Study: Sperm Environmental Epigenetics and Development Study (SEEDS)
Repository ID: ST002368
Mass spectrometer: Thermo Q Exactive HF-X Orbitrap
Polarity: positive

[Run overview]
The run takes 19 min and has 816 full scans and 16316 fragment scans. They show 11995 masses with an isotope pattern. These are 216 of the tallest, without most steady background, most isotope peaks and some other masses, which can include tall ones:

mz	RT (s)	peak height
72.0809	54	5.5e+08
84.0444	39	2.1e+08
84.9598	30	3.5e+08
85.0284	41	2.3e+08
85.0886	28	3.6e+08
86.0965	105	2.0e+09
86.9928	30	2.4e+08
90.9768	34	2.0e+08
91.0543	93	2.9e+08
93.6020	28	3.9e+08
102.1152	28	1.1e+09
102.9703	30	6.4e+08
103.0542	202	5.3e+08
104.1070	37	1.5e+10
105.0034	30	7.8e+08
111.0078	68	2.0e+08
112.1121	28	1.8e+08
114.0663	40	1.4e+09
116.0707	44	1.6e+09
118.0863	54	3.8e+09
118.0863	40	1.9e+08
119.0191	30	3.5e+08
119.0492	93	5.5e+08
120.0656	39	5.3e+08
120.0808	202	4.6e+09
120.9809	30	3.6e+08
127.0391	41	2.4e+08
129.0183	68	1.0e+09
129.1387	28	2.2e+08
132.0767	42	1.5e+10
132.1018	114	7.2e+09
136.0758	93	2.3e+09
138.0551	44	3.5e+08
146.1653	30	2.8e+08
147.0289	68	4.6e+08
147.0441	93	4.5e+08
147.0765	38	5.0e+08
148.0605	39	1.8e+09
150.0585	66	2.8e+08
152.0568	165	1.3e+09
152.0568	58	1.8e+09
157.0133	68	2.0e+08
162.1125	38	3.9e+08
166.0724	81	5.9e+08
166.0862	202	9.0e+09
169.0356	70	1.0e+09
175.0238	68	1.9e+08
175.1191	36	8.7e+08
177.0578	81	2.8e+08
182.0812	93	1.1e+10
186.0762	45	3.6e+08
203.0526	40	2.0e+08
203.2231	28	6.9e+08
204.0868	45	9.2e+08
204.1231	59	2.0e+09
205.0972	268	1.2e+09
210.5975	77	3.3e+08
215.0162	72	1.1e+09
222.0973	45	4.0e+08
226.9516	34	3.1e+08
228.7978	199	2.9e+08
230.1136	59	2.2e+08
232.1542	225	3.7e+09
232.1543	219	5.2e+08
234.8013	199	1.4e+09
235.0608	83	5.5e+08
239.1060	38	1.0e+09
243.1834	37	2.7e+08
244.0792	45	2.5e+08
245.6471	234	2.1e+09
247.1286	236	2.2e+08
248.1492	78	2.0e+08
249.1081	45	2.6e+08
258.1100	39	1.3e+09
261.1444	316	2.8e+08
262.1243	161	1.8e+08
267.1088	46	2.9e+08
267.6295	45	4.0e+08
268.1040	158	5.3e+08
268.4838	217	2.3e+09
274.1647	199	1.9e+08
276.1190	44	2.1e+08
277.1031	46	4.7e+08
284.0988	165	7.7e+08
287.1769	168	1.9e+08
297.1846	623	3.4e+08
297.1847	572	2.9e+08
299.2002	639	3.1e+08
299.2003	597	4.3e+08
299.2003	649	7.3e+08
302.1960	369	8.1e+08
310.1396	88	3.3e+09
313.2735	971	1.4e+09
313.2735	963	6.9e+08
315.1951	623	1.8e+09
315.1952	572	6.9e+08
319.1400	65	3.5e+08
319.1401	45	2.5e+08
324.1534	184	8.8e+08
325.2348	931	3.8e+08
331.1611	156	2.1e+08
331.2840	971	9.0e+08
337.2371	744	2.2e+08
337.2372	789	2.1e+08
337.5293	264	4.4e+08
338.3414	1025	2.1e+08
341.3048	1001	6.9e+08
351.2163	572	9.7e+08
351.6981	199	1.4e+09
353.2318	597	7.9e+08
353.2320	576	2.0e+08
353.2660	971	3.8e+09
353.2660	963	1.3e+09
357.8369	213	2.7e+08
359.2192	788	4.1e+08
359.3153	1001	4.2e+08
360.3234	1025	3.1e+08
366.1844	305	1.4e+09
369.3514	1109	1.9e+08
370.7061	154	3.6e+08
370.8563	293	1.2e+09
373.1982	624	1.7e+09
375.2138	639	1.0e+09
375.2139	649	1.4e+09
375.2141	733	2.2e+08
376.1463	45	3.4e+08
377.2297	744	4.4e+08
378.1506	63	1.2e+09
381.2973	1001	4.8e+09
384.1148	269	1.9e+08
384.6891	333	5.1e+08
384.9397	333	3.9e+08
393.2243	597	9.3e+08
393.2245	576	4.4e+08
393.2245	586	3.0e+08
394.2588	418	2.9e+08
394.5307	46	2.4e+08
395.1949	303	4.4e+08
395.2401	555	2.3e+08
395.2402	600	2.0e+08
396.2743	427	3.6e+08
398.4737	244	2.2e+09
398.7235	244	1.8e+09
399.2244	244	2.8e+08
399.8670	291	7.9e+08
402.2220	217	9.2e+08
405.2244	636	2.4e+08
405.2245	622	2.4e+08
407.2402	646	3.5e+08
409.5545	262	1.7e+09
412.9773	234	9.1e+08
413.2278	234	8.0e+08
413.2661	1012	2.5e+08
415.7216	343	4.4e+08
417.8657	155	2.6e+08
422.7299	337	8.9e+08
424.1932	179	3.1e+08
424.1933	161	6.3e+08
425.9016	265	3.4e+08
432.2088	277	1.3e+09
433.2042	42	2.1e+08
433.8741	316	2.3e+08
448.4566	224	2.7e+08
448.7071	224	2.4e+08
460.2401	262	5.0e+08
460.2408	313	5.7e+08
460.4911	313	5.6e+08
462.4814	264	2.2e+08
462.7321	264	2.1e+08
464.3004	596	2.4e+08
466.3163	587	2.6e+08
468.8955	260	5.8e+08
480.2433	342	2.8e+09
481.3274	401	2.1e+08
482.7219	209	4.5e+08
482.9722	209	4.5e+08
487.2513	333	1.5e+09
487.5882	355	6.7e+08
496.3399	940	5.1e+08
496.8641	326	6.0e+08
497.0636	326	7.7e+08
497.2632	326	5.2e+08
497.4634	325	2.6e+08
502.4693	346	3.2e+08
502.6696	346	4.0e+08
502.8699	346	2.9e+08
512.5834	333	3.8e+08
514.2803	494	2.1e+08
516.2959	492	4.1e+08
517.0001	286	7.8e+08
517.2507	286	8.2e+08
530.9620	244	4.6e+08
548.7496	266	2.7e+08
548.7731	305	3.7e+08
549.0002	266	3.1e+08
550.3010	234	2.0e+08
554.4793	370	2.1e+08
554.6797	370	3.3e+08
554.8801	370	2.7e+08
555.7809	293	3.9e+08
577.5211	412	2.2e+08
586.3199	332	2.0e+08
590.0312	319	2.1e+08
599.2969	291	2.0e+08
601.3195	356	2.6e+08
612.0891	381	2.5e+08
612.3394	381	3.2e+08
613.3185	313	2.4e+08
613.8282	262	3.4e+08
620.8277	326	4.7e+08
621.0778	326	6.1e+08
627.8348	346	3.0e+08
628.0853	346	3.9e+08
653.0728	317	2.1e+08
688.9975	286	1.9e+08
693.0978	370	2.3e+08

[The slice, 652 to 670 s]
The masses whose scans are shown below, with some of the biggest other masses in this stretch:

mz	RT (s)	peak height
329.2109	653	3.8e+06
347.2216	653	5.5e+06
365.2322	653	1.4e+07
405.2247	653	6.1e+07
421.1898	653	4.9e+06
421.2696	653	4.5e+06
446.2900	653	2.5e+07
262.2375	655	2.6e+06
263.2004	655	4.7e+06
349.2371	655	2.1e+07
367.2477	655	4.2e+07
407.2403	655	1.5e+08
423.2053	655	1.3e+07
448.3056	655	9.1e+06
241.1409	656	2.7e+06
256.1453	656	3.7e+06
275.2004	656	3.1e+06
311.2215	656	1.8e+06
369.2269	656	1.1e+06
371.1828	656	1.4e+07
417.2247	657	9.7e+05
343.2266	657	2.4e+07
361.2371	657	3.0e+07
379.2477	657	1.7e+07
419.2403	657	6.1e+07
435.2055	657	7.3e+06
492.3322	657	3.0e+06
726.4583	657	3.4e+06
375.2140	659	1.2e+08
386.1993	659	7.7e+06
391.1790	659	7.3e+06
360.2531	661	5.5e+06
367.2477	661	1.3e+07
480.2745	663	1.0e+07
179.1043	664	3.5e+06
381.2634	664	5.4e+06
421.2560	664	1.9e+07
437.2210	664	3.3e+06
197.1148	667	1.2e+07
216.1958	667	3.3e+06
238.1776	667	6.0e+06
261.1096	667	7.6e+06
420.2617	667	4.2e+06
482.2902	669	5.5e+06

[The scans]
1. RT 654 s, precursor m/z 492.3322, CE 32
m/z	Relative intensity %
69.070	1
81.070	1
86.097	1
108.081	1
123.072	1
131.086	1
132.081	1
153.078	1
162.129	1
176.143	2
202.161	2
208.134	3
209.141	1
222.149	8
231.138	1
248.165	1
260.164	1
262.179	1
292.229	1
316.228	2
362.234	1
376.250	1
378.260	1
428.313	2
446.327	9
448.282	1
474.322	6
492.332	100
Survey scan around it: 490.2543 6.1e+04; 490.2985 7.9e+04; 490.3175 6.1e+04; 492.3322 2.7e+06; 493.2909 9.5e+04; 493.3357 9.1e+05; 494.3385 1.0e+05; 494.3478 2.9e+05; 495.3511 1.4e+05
The ion is C28H46NO6+.
Peak formulas, by exact mass: 492.332 precursor; 474.322 C28H44NO5+ loss of H2O; 446.327 C27H44NO4+ loss of CH2O2; 362.234 C21H32NO4+ loss of C7H14O2; 316.228 C20H30NO2+ loss of C8H16O4; 262.179 C16H24NO2+; 248.165 C15H22NO2+; 231.138 C15H19O2+; 222.149 C13H20NO2+; 209.141 C12H19NO2+•; 208.134 C12H18NO2+; 176.143 C12H18N+; 162.129 C11H16N+; 132.081 C9H10N+; 131.086 C10H11+; 108.081 C7H10N+; 86.097 C5H12N+; 81.070 C6H9+; 69.070 C5H9+

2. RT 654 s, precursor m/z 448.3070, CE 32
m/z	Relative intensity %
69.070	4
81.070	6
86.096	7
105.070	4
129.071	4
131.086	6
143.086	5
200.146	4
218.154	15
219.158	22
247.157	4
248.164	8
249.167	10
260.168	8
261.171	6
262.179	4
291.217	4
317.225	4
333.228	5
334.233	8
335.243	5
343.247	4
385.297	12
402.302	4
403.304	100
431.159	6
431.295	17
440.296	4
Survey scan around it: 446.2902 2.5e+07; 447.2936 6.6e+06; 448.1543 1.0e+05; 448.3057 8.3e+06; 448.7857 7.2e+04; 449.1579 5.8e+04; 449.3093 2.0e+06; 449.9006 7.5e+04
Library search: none. No confident formula. Fragments with one fitting formula: 131.086 C10H11+, 86.096 C5H12N+, 81.070 C6H9+.

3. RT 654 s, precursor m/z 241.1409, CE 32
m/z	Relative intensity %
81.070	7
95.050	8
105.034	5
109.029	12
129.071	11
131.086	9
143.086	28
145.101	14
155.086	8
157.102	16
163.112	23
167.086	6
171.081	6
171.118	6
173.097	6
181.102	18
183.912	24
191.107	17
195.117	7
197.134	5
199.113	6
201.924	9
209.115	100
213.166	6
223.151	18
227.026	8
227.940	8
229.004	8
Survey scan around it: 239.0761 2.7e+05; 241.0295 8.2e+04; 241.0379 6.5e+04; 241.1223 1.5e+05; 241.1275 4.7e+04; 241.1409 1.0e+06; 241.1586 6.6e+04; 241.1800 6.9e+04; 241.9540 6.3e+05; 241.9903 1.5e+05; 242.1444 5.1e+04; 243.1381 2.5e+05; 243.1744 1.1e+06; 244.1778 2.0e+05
Ion formula probably C11H22NaO4+. A better scan would help confirm this.

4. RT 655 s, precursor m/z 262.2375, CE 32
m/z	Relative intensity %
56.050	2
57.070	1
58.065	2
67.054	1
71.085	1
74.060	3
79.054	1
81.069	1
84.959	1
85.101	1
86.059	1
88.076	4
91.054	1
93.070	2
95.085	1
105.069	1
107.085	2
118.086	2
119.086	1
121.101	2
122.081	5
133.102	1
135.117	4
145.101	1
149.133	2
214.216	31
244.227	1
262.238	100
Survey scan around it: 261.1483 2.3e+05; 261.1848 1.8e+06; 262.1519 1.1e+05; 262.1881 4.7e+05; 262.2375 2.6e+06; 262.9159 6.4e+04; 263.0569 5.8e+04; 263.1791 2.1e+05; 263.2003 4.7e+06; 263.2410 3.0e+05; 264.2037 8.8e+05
The ion is C14H32NO3+.
Peak formulas, by exact mass: 262.238 precursor; 244.227 C14H30NO2+ loss of H2O; 214.216 C13H28NO+ loss of CH4O2; 149.133 C11H17+; 135.117 C10H15+; 122.081 C4H12NO3+ loss of C10H20; 121.101 C9H13+; 118.086 C5H12NO2+ loss of C9H20O; 107.085 C8H11+; 95.085 C7H11+; 93.070 C7H9+; 88.076 C4H10NO+ loss of C10H22O2; 74.060 C3H8NO+ loss of C11H24O2; 58.065 C3H8N+; 56.050 C3H6N+

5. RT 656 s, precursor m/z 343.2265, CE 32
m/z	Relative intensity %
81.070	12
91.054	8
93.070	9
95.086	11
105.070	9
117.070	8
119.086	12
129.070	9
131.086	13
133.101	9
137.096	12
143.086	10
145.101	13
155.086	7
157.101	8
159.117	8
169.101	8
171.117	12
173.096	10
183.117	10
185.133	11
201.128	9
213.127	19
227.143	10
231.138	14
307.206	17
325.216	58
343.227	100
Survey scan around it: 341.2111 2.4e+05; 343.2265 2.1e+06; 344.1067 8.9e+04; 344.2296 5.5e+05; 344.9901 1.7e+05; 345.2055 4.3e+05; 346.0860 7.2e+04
The ion is C22H31O3+.
Peak formulas, by exact mass: 343.227 precursor; 325.216 C22H29O2+ loss of H2O; 307.206 C22H27O+ loss of 2 H2O; 231.138 C15H19O2+ loss of C7H12O; 227.143 C16H19O+ loss of C6H12O2; 213.127 C15H17O+ loss of C7H14O2; 201.128 C14H17O+ loss of C8H14O2; 185.133 C14H17+ loss of C8H14O3; 183.117 C14H15+ loss of C8H16O3; 173.096 C12H13O+ loss of C10H18O2; 171.117 C13H15+ loss of C9H16O3; 169.101 C13H13+ loss of C9H18O3; 159.117 C12H15+ loss of C10H16O3; 157.101 C12H13+ loss of C10H18O3; 155.086 C12H11+ loss of C10H20O3; 145.101 C11H13+ loss of C11H18O3; 143.086 C11H11+; 137.096 C9H13O+; 133.101 C10H13+; 131.086 C10H11+; 129.070 C10H9+; 119.086 C9H11+; 117.070 C9H9+; 105.070 C8H9+; 95.086 C7H11+; 93.070 C7H9+; 91.054 C7H7+; 81.070 C6H9+

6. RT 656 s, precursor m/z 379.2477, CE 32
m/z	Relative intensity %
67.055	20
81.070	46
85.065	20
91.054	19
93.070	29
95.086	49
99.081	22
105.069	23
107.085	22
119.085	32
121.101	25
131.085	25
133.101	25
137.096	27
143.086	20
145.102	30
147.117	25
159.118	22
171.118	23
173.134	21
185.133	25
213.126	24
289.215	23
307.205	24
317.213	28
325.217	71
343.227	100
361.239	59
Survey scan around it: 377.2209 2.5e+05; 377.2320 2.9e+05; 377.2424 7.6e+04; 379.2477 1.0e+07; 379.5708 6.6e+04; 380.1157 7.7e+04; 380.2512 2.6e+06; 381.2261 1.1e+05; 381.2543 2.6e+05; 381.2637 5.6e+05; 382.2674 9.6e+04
Level 3: related to the [M+H]+ ion of Ciprostene, CCCCCC(O)C=CC1C(O)CC2(C)CC(=CCCCC(=O)O)CC12, with +O -H2 (+13.9793 Da). Formula C22H34O5, [M+H]+. The link is tentative.
Peak formulas, by exact mass: 361.239 C22H33O4+ loss of H2O; 343.227 C22H31O3+ loss of 2 H2O; 325.217 C22H29O2+ loss of 3 H2O; 307.205 C22H27O+; 185.133 C14H17+ loss of C8H18O5; 159.118 C12H15+; 147.117 C11H15+; 145.102 C11H13+; 143.086 C11H11+; 133.101 C10H13+; 131.085 C10H11+; 121.101 C9H13+; 119.085 C9H11+; 107.085 C8H11+; 105.069 C8H9+; 95.086 C7H11+; 93.070 C7H9+; 91.054 C7H7+; 81.070 C6H9+; 67.055 C5H7+

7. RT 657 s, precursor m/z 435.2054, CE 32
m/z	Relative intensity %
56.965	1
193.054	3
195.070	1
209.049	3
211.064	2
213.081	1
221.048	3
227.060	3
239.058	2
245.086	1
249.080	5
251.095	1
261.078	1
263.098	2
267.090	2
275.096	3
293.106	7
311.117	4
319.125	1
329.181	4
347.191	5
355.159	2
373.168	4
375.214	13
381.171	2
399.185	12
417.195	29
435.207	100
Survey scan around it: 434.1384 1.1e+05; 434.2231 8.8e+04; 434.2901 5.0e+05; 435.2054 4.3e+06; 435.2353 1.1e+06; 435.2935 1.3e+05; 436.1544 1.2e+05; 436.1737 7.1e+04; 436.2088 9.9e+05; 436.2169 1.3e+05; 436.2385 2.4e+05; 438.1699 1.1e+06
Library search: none. No confident formula. Precursor loses H2O to 417.195, 2 H2O to 399.185.

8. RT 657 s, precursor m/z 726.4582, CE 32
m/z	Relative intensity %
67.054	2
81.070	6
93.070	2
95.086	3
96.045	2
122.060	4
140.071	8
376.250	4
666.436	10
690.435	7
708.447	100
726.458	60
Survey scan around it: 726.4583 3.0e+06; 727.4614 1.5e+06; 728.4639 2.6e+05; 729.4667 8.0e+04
Ion C42H64NO9+, likely [M+H]+ of C42H63NO9; structure open.
Peak formulas, by exact mass: 726.458 precursor; 708.447 C42H62NO8+ loss of H2O; 690.435 C42H60NO7+ loss of 2 H2O; 666.436 C40H60NO7+ loss of C2H4O2; 376.250 C22H34NO4+; 140.071 C7H10NO2+; 122.060 C7H8NO+; 81.070 C6H9+

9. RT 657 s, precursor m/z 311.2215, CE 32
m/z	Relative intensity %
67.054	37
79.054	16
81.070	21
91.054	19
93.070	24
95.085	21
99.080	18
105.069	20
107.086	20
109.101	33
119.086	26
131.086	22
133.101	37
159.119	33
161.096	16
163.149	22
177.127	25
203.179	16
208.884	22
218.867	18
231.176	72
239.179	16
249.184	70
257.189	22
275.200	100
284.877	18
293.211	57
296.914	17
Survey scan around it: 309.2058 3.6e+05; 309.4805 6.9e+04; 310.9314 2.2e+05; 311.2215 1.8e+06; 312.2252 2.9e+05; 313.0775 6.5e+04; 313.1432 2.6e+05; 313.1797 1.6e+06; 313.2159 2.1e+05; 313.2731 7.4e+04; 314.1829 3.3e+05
The ion is C18H31O4+.
Possible structures for C18H32O5 [M+H-H2O]+ (probability): 13-F1t-PhytoP, CCCCCC(O)C=CC1C(O)CC(O)C1CCCCC(=O)O, p=0.22; CCCCCC(O)C=CC1OC(O)CCC1CCCCC(=O)O (in silico), p=0.03; other, p=0.75
Peak formulas, by exact mass: 293.211 C18H29O3+ loss of H2O; 275.200 C18H27O2+ loss of 2 H2O; 239.179 C18H23+; 177.127 C12H17O+ loss of C6H14O3; 163.149 C12H19+ loss of C6H12O4; 161.096 C11H13O+; 133.101 C10H13+ loss of C8H18O4; 131.086 C10H11+; 119.086 C9H11+ loss of C9H20O4; 109.101 C8H13+; 107.086 C8H11+; 105.069 C8H9+; 99.080 C6H11O+; 95.085 C7H11+; 93.070 C7H9+; 91.054 C7H7+; 81.070 C6H9+; 79.054 C6H7+; 67.054 C5H7+

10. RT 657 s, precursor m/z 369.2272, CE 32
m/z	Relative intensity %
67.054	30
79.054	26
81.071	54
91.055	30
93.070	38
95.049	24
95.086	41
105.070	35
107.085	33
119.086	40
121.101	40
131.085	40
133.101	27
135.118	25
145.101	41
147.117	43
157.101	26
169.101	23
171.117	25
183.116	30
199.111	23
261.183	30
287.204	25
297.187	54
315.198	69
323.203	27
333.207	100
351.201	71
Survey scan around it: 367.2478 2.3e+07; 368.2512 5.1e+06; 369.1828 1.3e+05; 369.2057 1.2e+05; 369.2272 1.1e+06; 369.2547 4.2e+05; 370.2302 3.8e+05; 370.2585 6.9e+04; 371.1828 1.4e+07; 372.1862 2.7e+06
Ion C20H33O6+, likely [M+H]+ of C20H32O6; structure open.
Peak formulas, by exact mass: 333.207 C20H29O4+ loss of 2 H2O; 199.111 C14H15O+; 183.116 C14H15+; 171.117 C13H15+; 169.101 C13H13+; 157.101 C12H13+; 147.117 C11H15+; 145.101 C11H13+; 135.118 C10H15+; 133.101 C10H13+; 131.085 C10H11+; 121.101 C9H13+; 119.086 C9H11+; 107.085 C8H11+; 105.070 C8H9+; 95.086 C7H11+; 95.049 C6H7O+; 93.070 C7H9+; 91.055 C7H7+; 81.071 C6H9+; 79.054 C6H7+; 67.054 C5H7+

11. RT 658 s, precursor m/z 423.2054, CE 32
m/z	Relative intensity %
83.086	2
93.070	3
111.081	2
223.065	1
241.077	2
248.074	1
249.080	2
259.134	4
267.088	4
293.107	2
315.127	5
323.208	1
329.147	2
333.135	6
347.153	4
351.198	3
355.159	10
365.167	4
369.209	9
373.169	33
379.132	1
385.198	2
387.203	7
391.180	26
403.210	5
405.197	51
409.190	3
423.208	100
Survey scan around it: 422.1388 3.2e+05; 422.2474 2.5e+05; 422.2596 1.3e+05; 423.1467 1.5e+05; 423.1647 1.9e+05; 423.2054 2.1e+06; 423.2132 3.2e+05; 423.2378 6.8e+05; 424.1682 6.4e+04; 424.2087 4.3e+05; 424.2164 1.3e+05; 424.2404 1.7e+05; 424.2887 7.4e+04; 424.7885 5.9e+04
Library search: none. Formula candidates: C20H31N4O4S+, score 0.11. Precursor loses CH4O to 391.180.

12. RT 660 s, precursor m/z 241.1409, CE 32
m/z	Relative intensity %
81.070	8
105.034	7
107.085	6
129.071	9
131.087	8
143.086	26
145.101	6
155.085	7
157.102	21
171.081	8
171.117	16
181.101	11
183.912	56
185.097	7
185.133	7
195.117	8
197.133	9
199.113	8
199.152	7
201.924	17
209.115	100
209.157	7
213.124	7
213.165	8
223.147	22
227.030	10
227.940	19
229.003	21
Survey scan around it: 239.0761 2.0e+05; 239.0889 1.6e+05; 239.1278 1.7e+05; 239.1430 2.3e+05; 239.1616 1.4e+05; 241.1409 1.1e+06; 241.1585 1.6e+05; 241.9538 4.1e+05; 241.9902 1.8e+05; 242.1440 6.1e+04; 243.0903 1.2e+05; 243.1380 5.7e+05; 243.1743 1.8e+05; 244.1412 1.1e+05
Ion formula probably C11H22NaO4+. A better scan would help confirm this.

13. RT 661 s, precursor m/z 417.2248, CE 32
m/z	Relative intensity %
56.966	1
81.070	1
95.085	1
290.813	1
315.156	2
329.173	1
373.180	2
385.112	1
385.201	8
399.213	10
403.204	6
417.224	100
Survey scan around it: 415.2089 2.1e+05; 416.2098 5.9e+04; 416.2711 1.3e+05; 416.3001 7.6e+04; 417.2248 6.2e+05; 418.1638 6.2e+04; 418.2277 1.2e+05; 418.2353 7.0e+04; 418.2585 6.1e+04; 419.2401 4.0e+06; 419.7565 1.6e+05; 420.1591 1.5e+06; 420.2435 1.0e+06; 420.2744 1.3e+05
Ion C22H34NaO6+, likely [M+Na]+ of C22H34O6; structure open.

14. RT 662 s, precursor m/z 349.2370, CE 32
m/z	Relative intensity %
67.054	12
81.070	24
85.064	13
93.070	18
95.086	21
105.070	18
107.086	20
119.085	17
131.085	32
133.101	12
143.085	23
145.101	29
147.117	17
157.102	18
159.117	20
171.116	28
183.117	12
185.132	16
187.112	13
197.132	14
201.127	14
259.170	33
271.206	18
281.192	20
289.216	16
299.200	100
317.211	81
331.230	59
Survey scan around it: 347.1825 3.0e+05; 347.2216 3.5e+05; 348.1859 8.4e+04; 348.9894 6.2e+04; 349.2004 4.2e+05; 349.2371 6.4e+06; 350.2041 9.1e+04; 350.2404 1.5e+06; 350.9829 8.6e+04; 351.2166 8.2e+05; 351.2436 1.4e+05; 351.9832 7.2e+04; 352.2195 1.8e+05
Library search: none. No confident formula. Precursor loses CH4O to 317.211, C2H4O2 to 289.216. Fragments with one fitting formula: 159.117 C12H15+, 147.117 C11H15+, 145.101 C11H13+, 133.101 C10H13+, 131.085 C10H11+, 119.085 C9H11+, 107.086 C8H11+, 105.070 C8H9+, 95.086 C7H11+, 93.070 C7H9+, 81.070 C6H9+, 67.054 C5H7+.

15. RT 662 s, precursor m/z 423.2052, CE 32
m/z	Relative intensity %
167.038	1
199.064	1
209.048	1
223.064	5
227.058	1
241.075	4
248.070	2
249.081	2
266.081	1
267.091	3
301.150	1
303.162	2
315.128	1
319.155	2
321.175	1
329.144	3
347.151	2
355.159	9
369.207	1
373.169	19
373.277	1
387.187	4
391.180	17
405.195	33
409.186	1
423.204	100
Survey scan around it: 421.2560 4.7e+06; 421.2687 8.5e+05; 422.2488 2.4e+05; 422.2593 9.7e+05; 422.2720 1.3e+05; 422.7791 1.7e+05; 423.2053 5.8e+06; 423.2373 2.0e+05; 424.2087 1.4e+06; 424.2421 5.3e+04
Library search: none. Formula candidates: C20H31N4O4S+, score 0.14. Precursor loses H2O to 405.195, CH4O to 391.180.

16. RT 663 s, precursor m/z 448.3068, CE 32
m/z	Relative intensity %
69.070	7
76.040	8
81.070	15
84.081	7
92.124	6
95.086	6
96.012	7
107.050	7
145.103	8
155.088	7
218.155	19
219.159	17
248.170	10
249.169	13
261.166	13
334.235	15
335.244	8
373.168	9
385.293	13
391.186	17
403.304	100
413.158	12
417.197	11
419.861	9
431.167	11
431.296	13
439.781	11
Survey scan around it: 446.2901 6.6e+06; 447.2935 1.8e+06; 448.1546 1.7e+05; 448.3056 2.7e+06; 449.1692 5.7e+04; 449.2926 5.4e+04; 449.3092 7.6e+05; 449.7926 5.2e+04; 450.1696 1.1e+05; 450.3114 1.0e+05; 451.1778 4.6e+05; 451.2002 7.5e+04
The ion is C26H42NO5+. A better scan would help confirm this.

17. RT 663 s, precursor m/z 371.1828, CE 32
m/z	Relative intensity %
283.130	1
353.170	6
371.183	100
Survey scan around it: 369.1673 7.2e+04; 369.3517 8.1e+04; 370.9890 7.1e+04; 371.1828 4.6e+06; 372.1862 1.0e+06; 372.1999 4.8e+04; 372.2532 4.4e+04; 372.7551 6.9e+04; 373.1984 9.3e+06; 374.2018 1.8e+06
The ion is C20H28NaO5+. A better scan would help confirm this.

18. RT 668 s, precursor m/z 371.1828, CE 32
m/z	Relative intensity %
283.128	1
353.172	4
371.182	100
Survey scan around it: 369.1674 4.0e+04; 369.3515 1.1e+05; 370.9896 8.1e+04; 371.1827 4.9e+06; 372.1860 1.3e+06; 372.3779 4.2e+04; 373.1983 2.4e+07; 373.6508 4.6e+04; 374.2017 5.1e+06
Ion formula probably C20H28NaO5+.
Possible structures for C20H28O5 [M+Na]+ (probability): Isocohumulone, CC(C)=CCC(=O)C1(O)C(O)=C(C(=O)C(C)C)C(=O)C1CC=C(C)C, p=0.10; Elisapterosin A, CC1CC2C3C(C)(C)OC4(O)C(=O)C5(O)C(C)CCC1C25C(=O)C34C, p=0.04; other, p=0.86
Peak formulas, by exact mass: 371.182 precursor; 353.172 C20H26NaO4+ loss of H2O

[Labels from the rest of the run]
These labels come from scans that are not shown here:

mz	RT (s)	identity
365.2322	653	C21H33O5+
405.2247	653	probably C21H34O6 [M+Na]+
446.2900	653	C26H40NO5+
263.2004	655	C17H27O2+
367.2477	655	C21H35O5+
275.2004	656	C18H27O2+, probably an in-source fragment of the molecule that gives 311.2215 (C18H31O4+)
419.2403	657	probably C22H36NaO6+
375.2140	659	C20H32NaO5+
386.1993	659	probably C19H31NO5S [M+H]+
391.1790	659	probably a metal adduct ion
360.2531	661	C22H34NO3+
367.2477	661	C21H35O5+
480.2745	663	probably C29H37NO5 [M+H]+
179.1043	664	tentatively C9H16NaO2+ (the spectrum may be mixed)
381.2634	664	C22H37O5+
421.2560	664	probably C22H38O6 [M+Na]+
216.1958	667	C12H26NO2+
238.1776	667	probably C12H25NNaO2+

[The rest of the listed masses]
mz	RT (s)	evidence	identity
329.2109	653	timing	probably [M+H-2H2O]+ of the molecule that gives 365.2322 (C21H32O5)
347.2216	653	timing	probably [M+H-H2O]+ of the molecule that gives 365.2322 (C21H32O5)
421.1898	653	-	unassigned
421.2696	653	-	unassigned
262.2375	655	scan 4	C14H32NO3+
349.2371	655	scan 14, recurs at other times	unassigned (perhaps background, or a peak's tail)
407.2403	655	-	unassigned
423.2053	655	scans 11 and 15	unassigned
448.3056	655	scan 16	probably C26H42NO5+
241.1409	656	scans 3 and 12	tentatively C11H22NaO4+
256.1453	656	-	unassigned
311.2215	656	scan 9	C18H31O4+
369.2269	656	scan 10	probably C20H32O6 [M+H]+
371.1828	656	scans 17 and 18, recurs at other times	probably C20H28NaO5+ (perhaps background, or a peak's tail)
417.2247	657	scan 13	probably C22H34O6 [M+Na]+
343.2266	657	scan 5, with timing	probably [M+H-2H2O]+ of the molecule that gives 379.2477 (C22H34O5)
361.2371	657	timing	probably [M+H-H2O]+ of the molecule that gives 379.2477 (C22H34O5)
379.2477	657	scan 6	probably C22H34O5 [M+H]+
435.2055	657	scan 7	unassigned
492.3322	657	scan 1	C28H46NO6+
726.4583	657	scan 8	probably C42H63NO9 [M+H]+
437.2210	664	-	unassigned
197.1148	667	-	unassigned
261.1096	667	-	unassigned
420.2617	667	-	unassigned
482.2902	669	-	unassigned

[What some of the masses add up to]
- At 653 s, 3 masses probably come from one molecule, C21H32O5: 365.2322 [M+H]+, 347.2216 [M+H-H2O]+ and 329.2109 [M+H-2H2O]+.
- At 657 s, 3 masses probably come from one molecule, C22H34O5: 379.2477 [M+H]+, 361.2371 [M+H-H2O]+ and 343.2266 [M+H-2H2O]+.